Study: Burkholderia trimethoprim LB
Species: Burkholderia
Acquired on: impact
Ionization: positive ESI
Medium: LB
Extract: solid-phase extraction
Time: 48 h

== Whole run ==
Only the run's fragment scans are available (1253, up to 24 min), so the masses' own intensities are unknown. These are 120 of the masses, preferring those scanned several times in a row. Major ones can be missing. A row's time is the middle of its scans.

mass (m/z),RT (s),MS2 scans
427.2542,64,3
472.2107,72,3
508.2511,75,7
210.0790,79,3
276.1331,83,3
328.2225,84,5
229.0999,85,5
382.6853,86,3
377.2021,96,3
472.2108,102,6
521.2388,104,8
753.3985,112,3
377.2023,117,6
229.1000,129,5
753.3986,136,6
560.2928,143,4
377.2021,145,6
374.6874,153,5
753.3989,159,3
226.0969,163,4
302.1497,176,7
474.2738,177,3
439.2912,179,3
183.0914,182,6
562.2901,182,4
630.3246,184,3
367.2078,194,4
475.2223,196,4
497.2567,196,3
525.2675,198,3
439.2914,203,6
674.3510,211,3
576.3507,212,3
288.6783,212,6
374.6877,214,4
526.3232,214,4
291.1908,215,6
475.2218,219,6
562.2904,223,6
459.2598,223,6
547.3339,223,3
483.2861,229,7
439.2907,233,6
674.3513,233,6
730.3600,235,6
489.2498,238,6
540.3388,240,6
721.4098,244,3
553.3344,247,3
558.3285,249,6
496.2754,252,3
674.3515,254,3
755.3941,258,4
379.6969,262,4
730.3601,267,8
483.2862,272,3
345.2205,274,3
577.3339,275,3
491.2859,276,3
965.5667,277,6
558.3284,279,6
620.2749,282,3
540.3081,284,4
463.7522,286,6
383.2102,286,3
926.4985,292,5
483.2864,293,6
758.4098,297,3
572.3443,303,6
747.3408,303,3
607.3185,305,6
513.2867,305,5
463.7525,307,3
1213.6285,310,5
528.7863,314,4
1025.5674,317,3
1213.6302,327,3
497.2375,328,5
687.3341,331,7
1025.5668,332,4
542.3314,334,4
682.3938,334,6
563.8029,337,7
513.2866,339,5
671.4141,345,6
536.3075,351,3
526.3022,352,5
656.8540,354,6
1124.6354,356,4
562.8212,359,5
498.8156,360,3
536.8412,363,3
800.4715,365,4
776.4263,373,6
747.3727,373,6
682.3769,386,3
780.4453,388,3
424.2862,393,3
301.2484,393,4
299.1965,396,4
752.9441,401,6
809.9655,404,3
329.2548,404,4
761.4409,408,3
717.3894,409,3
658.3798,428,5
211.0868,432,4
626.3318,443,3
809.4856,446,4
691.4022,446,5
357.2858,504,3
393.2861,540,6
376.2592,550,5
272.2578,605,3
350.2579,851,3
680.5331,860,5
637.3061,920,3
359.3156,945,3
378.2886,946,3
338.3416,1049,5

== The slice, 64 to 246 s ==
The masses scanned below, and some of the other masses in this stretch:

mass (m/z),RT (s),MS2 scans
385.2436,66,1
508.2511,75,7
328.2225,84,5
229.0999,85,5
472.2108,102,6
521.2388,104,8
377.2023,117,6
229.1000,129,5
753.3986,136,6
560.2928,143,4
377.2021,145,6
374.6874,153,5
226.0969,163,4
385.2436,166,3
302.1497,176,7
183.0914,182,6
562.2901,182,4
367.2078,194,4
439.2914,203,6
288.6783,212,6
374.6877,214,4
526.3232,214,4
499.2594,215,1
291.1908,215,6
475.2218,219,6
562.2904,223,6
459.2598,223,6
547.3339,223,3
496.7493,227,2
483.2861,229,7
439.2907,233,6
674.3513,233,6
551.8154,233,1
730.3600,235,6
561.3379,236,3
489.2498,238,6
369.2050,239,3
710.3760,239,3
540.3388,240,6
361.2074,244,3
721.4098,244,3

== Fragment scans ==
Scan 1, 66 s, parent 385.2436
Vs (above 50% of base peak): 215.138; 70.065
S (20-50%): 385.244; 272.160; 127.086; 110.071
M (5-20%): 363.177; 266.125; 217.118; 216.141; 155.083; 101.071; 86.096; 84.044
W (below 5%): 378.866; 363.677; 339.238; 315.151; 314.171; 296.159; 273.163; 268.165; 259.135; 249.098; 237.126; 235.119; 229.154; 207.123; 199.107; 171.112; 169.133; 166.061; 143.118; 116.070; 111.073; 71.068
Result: Likely formula C18H32N4O5 ([M+H]+, ion C18H33N4O5+).

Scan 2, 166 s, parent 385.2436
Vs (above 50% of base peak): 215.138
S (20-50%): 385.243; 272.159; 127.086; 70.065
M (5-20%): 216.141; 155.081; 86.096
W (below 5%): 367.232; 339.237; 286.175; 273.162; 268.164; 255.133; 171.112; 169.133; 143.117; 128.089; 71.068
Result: Composition C18H33N4O5+; not identified further. This scan alone may not settle the call.

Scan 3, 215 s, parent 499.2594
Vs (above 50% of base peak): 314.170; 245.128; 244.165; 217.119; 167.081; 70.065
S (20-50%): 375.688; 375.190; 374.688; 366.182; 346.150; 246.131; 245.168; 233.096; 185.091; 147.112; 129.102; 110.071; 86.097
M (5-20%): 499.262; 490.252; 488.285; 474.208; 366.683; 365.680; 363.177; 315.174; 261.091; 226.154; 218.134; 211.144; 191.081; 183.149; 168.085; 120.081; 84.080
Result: By mass alone: 147.112 C6H15N2O2+, 129.102 C6H13N2O+, 110.071 C5H8N3+, 86.097 C5H12N+, 70.065 C4H8N+. Often a marker: 110.071 (histidine immonium), 86.097 (leucine or isoleucine immonium), 70.065 (proline immonium); isomers are possible.

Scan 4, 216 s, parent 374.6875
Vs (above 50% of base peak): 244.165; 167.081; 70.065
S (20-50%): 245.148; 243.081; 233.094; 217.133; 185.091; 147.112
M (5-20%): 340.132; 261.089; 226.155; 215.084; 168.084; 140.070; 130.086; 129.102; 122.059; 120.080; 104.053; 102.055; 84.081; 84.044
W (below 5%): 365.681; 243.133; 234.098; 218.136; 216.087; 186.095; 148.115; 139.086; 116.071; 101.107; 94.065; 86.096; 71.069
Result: By mass alone: 147.112 C6H15N2O2+, 120.080 C8H10N+, 84.081 C5H10N+, 84.044 C4H6NO+, 70.065 C4H8N+. Often a marker: 120.080 (phenylalanine immonium), 84.081 (lysine or pipecolate immonium), 84.044 (glutamate or glutamine fragment); isomers are possible.

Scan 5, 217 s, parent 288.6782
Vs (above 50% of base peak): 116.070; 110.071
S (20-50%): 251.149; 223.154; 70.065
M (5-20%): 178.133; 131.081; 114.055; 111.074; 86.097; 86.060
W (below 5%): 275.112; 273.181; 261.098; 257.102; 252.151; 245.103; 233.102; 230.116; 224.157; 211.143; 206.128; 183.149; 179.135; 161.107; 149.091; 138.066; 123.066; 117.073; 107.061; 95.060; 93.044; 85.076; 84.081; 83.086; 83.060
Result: By mass alone: 86.097 C5H12N+, 86.060 C4H8NO+, 70.065 C4H8N+. Often a marker: 70.065 (proline immonium); isomers are possible.

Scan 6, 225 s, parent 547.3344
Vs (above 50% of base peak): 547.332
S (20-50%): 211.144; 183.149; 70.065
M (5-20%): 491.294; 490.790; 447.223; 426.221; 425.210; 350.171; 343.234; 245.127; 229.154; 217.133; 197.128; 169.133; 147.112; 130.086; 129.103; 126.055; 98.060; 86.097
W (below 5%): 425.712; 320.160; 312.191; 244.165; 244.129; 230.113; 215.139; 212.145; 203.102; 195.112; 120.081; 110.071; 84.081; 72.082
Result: By mass alone: 147.112 C6H15N2O2+, 129.103 C6H13N2O+, 126.055 C6H8NO2+, 86.097 C5H12N+, 70.065 C4H8N+. Often a marker: 86.097 (leucine or isoleucine immonium), 70.065 (proline immonium); isomers are possible.

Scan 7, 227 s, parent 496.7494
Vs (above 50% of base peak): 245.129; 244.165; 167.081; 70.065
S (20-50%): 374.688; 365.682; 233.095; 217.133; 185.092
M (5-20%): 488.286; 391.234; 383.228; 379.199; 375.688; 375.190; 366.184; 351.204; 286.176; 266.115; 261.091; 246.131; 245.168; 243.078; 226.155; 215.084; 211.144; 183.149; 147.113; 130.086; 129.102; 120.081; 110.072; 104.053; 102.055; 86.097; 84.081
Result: By mass alone: 147.113 C6H15N2O2+, 120.081 C8H10N+, 86.097 C5H12N+, 84.081 C5H10N+, 70.065 C4H8N+. Often a marker: 70.065 (proline immonium); isomers are possible.

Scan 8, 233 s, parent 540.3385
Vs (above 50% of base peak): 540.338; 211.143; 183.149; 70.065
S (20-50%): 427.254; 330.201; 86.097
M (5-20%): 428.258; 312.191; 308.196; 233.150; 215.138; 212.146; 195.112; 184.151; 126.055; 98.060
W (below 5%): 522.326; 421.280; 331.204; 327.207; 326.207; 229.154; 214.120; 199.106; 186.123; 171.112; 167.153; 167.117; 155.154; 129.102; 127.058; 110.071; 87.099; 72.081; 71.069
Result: Fragments: 427.254 C20H35N4O6+, 330.201 C15H28N3O5+, 211.143 C11H19N2O2+, 183.149 C10H19N2O+, 86.097 C5H12N+, 70.065 C4H8N+. Tentatively CCC(C)C(N)C(=O)N1CCCC1C(=O)N1CCCC1C(=O)NC(CC(C)C)C(=O)NC(C(=O)O)C(C)O or a related isomer (C26H45N5O7, [M+H]+).
Chance of each structure for C26H45N5O7 [M+H]+:
  CCC(C)C(N)C(=O)N1CCCC1C(=O)N1CCCC1C(=O)NC(CC(C)C)C(=O)NC(C(=O)O)C(C)O: 0.28
  CCC(C)C(N)C(=O)N1CCCC1C(=O)N1CCCC1C(=O)NC(C(=O)NC(C(=O)O)C(C)O)C(C)CC (in silico): 0.03
  CC(C)CC(N)C(=O)N1CCCC1C(=O)N1CCCC1C(=O)NC(CC(C)C)C(=O)NC(C(=O)O)C(C)O (in silico): 0.03
  none of these: 0.66

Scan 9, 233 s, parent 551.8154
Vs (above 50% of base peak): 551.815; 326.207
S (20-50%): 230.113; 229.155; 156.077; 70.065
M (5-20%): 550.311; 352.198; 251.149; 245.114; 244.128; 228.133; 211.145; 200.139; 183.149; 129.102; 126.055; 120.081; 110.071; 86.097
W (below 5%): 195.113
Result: By mass alone: 156.077 C6H10N3O2+, 120.081 C8H10N+, 110.071 C5H8N3+, 86.097 C5H12N+, 70.065 C4H8N+. Often a marker: 110.071 (histidine immonium), 86.097 (leucine or isoleucine immonium), 70.065 (proline immonium); isomers are possible.

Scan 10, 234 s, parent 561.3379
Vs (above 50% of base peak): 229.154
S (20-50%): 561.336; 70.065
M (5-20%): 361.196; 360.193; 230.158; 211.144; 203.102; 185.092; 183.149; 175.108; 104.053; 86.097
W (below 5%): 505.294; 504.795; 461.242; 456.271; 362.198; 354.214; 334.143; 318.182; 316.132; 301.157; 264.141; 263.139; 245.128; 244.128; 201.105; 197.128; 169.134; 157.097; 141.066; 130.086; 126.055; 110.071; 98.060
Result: By mass alone: 86.097 C5H12N+, 70.065 C4H8N+. Often a marker: 70.065 (proline immonium); isomers are possible.

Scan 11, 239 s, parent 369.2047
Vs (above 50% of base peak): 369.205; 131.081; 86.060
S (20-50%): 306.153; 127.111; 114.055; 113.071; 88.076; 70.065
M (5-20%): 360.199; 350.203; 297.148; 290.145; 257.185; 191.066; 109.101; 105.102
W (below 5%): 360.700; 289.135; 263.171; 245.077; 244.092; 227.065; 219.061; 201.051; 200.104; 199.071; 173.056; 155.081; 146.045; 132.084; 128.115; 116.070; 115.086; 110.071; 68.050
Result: By mass alone: 131.081 C5H11N2O2+, 114.055 C5H8NO2+, 88.076 C4H10NO+, 86.060 C4H8NO+, 70.065 C4H8N+. Often a marker: 70.065 (proline immonium); isomers are possible.

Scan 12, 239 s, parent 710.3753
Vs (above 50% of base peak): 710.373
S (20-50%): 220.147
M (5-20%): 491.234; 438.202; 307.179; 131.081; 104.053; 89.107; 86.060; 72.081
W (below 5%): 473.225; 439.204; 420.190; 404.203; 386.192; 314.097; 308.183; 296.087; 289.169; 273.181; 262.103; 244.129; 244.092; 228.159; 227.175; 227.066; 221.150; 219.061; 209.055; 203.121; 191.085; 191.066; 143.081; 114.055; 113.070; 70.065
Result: Likely formula C29H55N7O11S ([M+H]+, ion C29H56N7O11S+).

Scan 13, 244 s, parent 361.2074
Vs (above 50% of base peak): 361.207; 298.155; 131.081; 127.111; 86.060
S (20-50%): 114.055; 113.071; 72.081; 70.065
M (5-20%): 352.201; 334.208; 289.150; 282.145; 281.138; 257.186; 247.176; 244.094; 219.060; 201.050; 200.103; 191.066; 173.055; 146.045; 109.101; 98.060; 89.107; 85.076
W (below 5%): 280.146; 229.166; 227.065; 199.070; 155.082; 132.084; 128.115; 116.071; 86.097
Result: Ion formula probably C15H29N4O6+. The call may need more than this one scan.

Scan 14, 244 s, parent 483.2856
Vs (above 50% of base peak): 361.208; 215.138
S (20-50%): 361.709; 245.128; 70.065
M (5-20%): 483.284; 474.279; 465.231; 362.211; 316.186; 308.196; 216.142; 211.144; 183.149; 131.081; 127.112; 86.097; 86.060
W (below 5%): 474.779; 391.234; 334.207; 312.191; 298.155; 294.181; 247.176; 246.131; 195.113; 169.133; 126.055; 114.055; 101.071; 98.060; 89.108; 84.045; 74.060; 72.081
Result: By mass alone: 131.081 C5H11N2O2+, 127.112 C8H15O+, 86.097 C5H12N+, 86.060 C4H8NO+, 70.065 C4H8N+. Often a marker: 70.065 (proline immonium); isomers are possible.

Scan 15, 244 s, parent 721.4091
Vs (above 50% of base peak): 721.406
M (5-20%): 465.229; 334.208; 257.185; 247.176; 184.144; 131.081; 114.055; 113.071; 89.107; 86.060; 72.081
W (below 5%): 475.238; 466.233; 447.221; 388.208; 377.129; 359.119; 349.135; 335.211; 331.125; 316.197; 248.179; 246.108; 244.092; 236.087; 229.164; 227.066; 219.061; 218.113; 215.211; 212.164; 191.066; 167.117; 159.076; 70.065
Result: Ion formula probably C30H57N8O12+.

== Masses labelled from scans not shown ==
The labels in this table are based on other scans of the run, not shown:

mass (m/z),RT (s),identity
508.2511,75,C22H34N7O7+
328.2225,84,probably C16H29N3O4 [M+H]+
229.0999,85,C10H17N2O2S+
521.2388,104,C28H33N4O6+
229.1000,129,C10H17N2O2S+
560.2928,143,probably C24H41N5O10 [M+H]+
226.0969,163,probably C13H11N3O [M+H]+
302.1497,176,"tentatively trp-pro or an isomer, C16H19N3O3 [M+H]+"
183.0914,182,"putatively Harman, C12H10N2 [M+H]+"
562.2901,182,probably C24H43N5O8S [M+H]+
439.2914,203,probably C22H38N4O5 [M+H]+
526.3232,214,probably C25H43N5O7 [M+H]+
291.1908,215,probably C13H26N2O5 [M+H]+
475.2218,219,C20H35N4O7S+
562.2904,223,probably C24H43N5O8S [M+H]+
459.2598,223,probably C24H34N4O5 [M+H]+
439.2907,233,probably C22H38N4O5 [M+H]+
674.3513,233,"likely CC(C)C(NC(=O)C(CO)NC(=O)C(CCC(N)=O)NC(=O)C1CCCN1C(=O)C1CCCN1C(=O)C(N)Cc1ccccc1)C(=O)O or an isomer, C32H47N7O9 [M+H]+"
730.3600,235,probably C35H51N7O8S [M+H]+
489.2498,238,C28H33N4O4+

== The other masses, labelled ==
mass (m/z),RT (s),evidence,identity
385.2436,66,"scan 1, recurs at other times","probably C18H32N4O5 [M+H]+ (perhaps background, or a peak's tail)"
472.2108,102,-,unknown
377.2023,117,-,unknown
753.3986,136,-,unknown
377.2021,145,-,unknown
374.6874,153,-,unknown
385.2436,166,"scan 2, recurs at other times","probably C18H33N4O5+ (perhaps background, or a peak's tail)"
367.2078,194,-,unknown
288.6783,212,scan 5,unknown
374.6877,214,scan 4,unknown
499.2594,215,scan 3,unknown
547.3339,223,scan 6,unknown
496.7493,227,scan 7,unknown
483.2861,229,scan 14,unknown
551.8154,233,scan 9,unknown
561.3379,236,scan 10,unknown
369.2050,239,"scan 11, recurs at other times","unknown (perhaps background, or a peak's tail)"
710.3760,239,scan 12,probably C29H55N7O11S [M+H]+
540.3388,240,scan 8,"tentatively CCC(C)C(N)C(=O)N1CCCC1C(=O)N1CCCC1C(=O)NC(CC(C)C)C(=O)NC(C(=O)O)C(C)O or an isomer, C26H45N5O7 [M+H]+"
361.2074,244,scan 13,tentatively C15H29N4O6+
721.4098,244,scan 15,tentatively C30H57N8O12+